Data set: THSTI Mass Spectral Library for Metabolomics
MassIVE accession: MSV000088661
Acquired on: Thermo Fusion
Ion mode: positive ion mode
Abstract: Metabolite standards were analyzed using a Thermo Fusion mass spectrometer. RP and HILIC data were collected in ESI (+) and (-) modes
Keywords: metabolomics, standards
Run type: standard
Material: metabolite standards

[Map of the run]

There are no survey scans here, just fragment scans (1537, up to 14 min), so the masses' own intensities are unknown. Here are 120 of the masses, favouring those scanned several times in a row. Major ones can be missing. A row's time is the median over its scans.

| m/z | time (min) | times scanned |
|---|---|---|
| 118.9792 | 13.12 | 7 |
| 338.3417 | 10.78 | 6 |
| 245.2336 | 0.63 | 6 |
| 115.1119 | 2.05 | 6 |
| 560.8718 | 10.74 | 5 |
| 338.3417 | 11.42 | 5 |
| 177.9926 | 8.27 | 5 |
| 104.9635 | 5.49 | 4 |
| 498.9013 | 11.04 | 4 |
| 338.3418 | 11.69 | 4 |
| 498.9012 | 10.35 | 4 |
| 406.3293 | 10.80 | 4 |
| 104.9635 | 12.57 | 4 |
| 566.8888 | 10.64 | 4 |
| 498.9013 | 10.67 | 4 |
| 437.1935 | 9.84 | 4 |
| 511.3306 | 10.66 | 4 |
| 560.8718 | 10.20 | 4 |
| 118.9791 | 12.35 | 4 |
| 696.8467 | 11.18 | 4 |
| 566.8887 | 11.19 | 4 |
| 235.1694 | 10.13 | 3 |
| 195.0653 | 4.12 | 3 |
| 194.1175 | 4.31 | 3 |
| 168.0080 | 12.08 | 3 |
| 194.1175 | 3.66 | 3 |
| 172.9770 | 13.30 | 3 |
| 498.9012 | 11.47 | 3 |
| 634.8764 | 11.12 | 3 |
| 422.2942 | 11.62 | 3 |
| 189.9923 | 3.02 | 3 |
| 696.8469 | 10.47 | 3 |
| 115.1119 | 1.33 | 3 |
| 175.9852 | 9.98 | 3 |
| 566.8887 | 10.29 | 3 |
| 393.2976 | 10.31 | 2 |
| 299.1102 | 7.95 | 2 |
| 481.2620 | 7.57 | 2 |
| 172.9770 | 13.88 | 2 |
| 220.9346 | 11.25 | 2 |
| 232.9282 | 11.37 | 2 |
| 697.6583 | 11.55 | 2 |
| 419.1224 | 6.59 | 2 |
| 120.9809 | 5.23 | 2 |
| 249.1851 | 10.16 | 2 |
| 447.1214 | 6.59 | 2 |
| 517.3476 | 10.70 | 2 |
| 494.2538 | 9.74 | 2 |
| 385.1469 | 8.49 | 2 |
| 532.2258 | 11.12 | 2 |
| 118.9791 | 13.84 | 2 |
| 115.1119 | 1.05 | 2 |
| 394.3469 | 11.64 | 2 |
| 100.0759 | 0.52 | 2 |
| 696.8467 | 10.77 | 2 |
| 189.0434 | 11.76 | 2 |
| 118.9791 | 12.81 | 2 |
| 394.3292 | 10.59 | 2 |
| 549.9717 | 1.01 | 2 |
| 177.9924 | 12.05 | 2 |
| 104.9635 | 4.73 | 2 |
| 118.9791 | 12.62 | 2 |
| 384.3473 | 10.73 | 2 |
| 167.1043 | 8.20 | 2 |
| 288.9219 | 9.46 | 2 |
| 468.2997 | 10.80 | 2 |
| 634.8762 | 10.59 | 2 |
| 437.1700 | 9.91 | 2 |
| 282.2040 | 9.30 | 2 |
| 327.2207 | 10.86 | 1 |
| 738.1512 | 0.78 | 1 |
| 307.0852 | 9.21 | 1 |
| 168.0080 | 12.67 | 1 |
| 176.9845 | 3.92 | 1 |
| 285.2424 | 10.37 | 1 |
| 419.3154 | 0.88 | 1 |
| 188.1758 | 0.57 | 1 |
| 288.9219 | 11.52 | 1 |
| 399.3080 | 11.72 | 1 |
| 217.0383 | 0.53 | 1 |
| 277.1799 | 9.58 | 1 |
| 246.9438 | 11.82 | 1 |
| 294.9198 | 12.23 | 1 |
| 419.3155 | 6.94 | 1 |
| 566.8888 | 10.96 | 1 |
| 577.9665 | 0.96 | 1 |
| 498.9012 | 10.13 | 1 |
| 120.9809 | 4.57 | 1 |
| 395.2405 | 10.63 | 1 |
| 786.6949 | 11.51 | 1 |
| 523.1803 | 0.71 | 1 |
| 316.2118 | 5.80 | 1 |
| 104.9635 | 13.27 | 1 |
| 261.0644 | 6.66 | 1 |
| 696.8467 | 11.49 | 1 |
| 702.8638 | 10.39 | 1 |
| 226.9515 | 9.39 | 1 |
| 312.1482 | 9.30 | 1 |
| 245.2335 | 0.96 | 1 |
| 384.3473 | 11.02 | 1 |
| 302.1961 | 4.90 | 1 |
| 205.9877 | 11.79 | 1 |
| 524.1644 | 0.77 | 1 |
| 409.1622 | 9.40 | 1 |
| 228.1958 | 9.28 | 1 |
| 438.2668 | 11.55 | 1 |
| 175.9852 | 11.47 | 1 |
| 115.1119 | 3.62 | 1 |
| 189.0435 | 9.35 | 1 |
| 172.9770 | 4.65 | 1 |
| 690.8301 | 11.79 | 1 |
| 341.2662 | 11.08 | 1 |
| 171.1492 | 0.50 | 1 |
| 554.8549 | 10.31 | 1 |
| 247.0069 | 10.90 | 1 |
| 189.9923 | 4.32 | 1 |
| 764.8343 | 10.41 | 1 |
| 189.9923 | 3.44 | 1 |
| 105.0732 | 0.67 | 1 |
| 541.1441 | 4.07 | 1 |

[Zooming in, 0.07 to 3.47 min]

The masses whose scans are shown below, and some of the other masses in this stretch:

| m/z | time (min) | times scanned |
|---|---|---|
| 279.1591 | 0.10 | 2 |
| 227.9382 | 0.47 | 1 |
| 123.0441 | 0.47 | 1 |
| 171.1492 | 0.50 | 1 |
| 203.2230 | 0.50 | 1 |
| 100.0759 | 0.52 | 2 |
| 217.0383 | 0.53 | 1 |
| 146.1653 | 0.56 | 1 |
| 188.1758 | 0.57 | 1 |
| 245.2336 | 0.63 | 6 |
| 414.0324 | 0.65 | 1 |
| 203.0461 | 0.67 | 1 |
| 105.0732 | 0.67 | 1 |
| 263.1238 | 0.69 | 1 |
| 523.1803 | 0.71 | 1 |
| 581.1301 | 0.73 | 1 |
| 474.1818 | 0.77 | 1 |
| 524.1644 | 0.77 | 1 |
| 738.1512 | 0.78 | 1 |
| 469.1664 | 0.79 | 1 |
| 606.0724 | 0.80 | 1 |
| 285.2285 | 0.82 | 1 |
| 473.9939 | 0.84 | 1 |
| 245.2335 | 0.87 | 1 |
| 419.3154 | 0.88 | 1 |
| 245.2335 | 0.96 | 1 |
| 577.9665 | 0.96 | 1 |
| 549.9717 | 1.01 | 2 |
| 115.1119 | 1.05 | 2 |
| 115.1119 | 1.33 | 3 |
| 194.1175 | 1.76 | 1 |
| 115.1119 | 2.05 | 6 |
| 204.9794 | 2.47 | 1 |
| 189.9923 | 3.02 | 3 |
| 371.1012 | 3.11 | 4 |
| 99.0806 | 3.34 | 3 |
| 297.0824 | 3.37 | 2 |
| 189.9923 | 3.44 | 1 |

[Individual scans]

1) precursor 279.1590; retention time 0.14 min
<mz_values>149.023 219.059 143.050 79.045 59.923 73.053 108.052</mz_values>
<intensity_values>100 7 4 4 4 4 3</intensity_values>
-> C16H23O4+; most likely C16H22O4 as [M+H]+. No structure assigned.
Candidates for C16H22O4 [M+H]+, with the chance of each: 21% Diisobutyl phthalate, CC(C)COC(=O)c1ccccc1C(=O)OCC(C)C; 6% Dibutyl phthalate, CCCCOC(=O)c1ccccc1C(=O)OCCCC; 5% Octyl hydrogen phthalate, CCCCCCCCOC(=O)c1ccccc1C(=O)O; 3% 2-Methyl butyl propyl phthalate, CCCOC(=O)c1ccccc1C(=O)OCC(C)CC; 65% something else
Peak formulas, by exact mass: 149.023 C8H5O3+ loss of C8H18O

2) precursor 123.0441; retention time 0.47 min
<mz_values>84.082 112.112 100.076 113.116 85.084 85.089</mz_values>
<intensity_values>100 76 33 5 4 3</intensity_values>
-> Unassigned.

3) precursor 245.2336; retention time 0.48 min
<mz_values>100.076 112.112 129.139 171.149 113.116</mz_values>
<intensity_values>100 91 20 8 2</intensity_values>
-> Neutral formula C12H28N4O ([M+H]+); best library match N1-acetylspermine, SMILES CC(O)=NCCCNCCCCNCCCN.
Peak formulas, by exact mass: 129.139 C7H17N2+ loss of C5H12N2O; 112.112 C7H14N+ loss of C5H15N3O; 100.076 C5H10NO+ loss of C7H19N3

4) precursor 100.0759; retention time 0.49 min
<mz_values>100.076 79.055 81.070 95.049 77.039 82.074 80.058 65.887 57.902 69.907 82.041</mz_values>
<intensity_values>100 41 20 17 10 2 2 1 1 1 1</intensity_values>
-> Composition C5H10NO+; not identified further. May be an in-source fragment.

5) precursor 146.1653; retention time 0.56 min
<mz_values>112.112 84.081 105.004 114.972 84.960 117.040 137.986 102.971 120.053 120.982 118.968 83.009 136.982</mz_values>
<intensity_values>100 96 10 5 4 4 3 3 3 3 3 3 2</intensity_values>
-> Composition C7H20N3+; not identified further. Much of the strong signal is not assigned to this ion.

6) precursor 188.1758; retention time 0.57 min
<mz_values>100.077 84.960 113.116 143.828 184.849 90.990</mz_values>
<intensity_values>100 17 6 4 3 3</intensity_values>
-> C9H22N3O+; most likely C9H21N3O as [M+H]+. No structure assigned.
Candidates for C9H21N3O [M+H]+, with the chance of each: 28% N1-Acetylspermidine, CC(=O)NCCCNCCCCN; 72% something else
Peak formulas, by exact mass: 100.077 C5H10NO+ loss of C4H12N2

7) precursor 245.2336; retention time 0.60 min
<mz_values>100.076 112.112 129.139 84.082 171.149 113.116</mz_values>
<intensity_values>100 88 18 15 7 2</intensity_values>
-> [M+H]+ of N1-acetylspermine (C12H28N4O); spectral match. CC(O)=NCCCNCCCCNCCCN.
Peak formulas, by exact mass: 129.139 C7H17N2+ loss of C5H12N2O; 112.112 C7H14N+ loss of C5H15N3O; 100.076 C5H10NO+ loss of C7H19N3; 84.082 C5H10N+ loss of C7H19N3O

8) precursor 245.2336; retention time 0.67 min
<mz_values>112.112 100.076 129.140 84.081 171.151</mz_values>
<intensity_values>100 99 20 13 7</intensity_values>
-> Level 2: N1-acetylspermine | C12H28N4O | [M+H]+ | CC(O)=NCCCNCCCCNCCCN.
Peak formulas, by exact mass: 171.151 C9H19N2O+ loss of C3H10N2; 129.140 C7H17N2+ loss of C5H12N2O; 112.112 C7H14N+ loss of C5H15N3O; 100.076 C5H10NO+ loss of C7H19N3; 84.081 C5H10N+ loss of C7H19N3O

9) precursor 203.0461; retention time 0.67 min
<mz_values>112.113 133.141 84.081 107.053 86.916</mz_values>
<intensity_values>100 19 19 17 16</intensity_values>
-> No confident match or formula.

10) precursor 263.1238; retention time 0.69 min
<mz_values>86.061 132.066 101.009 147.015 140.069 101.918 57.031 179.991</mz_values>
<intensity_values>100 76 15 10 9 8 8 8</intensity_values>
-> Ion formula probably C10H19N2O6+.
Peak formulas, by exact mass: 132.066 C5H10NO3+ loss of C5H9NO3; 86.061 C4H8NO+ loss of C6H11NO5

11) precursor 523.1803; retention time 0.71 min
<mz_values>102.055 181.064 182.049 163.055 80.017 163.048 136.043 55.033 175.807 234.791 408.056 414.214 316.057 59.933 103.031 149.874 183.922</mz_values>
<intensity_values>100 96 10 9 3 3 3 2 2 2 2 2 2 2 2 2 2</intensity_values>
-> By mass alone: 102.055 C4H8NO2+. Tentative formulas, best first: C19H32N4O11P+, score 0.12.

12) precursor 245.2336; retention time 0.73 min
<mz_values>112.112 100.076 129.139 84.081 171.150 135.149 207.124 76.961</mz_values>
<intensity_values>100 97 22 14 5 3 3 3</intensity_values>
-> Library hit: N1-acetylspermine; C12H28N4O; [M+H]+; CC(O)=NCCCNCCCCNCCCN.
Peak formulas, by exact mass: 171.150 C9H19N2O+ loss of C3H10N2; 129.139 C7H17N2+ loss of C5H12N2O; 112.112 C7H14N+ loss of C5H15N3O; 100.076 C5H10NO+ loss of C7H19N3; 84.081 C5H10N+ loss of C7H19N3O

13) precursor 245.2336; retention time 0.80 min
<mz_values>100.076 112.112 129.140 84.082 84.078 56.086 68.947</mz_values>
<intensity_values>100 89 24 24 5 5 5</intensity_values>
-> Best structure, with high confidence: N1-acetylspermine, CC(=O)NCCCNCCCCNCCCN (C12H28N4O, [M+H]+).
Candidates for C12H28N4O [M+H]+, with the chance of each: 90% N1-acetylspermine, CC(=O)NCCCNCCCCNCCCN; 10% something else
Peak formulas, by exact mass: 129.140 C7H17N2+ loss of C5H12N2O; 112.112 C7H14N+ loss of C5H15N3O; 100.076 C5H10NO+ loss of C7H19N3; 84.082 C5H10N+ loss of C7H19N3O

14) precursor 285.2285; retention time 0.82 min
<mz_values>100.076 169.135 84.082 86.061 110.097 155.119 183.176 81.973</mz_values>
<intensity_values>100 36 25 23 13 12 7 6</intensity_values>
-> C14H29N4O2+; most likely C14H28N4O2 as [M+H]+. No structure assigned.
Candidates for C14H28N4O2 [M+H]+, with the chance of each: 17% CC(=O)NCCCNCC=CCNCCCNC(C)=O (in silico); 83% something else
Peak formulas, by exact mass: 183.176 C12H23O+ loss of C2H6N4O; 169.135 C9H17N2O+ loss of C5H12N2O; 155.119 C8H15N2O+ loss of C6H14N2O; 110.097 C7H12N+ loss of C7H17N3O2; 100.076 C5H10NO+ loss of C9H19N3O; 86.061 C4H8NO+ loss of C10H21N3O; 84.082 C5H10N+

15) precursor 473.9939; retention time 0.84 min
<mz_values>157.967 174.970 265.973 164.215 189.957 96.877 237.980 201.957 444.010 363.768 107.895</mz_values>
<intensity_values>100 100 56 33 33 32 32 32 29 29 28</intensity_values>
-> Likely inorganic or metal-containing ion.

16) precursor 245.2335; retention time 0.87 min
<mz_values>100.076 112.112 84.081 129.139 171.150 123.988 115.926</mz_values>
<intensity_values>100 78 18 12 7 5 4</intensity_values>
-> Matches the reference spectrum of N1-acetylspermine. Formula C12H28N4O, ion [M+H]+, structure CC(O)=NCCCNCCCCNCCCN.
Peak formulas, by exact mass: 171.150 C9H19N2O+ loss of C3H10N2; 129.139 C7H17N2+ loss of C5H12N2O; 112.112 C7H14N+ loss of C5H15N3O; 100.076 C5H10NO+ loss of C7H19N3; 84.081 C5H10N+ loss of C7H19N3O

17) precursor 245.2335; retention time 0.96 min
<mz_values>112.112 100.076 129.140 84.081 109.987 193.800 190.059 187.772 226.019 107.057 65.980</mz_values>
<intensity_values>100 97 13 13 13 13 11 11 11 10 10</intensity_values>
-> [M+H]+ of C12H28N4O; best candidate, uncertain: N1-acetylspermine, CC(=O)NCCCNCCCCNCCCN.
Candidates for C12H28N4O [M+H]+, with the chance of each: 66% N1-acetylspermine, CC(=O)NCCCNCCCCNCCCN; 34% something else
Peak formulas, by exact mass: 129.140 C7H17N2+ loss of C5H12N2O; 112.112 C7H14N+ loss of C5H15N3O; 100.076 C5H10NO+ loss of C7H19N3; 84.081 C5H10N+ loss of C7H19N3O

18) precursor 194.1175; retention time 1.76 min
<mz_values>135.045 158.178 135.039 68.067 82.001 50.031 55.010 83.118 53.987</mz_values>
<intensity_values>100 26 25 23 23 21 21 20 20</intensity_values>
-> Composition C11H16NO2+; not identified further. Much of the strong signal is not assigned to this ion.

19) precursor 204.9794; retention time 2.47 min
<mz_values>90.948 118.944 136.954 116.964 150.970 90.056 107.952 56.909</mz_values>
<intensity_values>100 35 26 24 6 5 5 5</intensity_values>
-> Likely inorganic or metal-containing ion.

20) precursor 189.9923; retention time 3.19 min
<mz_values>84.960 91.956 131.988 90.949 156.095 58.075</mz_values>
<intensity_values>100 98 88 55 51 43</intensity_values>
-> Likely inorganic or metal-containing ion.

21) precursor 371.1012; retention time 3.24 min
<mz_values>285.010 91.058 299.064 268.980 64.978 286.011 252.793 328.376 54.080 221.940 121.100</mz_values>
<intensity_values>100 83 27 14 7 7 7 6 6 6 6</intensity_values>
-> Likely siloxane background ion.

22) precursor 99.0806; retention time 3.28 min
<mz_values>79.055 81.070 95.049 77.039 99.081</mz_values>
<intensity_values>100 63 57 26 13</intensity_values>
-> C6H11O+; most likely C6H10O as [M+H]+. No structure assigned.

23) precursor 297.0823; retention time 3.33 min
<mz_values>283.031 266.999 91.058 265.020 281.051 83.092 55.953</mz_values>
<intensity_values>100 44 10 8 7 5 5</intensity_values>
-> Probably not a sample metabolite as such: iron adduct ion, FeC10H25O4S+.

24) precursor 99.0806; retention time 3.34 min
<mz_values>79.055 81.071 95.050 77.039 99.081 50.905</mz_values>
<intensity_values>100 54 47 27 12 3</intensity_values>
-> C6H11O+; most likely C6H10O as [M+H]+. No structure assigned.

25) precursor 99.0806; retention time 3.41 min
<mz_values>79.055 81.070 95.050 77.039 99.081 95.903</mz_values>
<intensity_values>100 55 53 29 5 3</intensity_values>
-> C6H11O+; most likely C6H10O as [M+H]+. No structure assigned.

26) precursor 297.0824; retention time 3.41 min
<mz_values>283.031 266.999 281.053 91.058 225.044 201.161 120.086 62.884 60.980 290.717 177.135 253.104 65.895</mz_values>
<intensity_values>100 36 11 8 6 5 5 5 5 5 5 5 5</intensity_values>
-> Probably not a sample metabolite as such: iron adduct ion, FeC10H25O4S+.

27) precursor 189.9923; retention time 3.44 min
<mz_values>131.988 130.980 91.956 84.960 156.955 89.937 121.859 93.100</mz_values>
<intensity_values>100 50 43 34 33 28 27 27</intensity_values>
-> Likely inorganic or metal-containing ion.

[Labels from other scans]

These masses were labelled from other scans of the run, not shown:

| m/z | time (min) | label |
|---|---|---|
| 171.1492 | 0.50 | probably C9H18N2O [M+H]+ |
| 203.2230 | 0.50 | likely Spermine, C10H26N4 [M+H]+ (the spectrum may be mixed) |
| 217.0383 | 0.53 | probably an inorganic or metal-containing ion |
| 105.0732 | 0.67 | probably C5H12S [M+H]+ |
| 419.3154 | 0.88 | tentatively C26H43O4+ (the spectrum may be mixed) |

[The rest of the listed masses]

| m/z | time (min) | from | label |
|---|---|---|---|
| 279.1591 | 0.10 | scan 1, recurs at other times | probably C16H22O4 [M+H]+ (perhaps background, or a peak's tail) |
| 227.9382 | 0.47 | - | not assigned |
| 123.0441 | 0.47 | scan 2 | not assigned |
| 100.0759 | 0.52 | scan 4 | probably C5H10NO+ |
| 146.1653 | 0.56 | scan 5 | probably C7H20N3+ (the spectrum may be mixed) |
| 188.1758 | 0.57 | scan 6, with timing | probably [M+NH4]+ of the molecule that gives 171.1492 (C9H18N2O) |
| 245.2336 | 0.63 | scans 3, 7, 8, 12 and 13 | putatively N1-acetylspermine, C12H28N4O [M+H]+ |
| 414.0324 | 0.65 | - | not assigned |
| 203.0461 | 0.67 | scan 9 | not assigned |
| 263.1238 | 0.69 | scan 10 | tentatively C10H19N2O6+ |
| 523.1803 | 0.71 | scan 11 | not assigned |
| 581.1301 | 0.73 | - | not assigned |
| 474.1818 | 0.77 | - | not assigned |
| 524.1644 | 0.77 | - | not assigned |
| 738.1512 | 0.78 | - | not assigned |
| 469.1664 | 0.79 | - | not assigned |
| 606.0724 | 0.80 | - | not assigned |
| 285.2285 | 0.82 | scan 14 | probably C14H28N4O2 [M+H]+ |
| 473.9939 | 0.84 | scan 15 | probably an inorganic or metal-containing ion |
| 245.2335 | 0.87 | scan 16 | putatively N1-acetylspermine, C12H28N4O [M+H]+ |
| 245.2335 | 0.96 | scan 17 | tentatively N1-acetylspermine, C12H28N4O [M+H]+ |
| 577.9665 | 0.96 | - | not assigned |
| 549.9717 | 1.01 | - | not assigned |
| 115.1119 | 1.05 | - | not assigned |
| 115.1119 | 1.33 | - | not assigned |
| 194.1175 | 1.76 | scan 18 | probably C11H16NO2+ (the spectrum may be mixed) |
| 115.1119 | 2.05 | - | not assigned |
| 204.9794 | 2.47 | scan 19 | probably an inorganic or metal-containing ion |
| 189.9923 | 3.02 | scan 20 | probably an inorganic or metal-containing ion |
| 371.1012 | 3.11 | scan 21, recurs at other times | probably a siloxane background ion (perhaps background, or a peak's tail) |
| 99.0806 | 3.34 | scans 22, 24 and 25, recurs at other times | probably C6H10O [M+H]+ (perhaps background, or a peak's tail) |
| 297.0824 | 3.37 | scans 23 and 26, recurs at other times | probably an iron adduct ion (perhaps background, or a peak's tail) |
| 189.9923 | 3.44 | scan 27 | probably an inorganic or metal-containing ion |

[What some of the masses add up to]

- At 0.50 min, 2 masses probably come from one molecule, C9H18N2O: 171.1492 [M+H]+ and 188.1758 [M+NH4]+.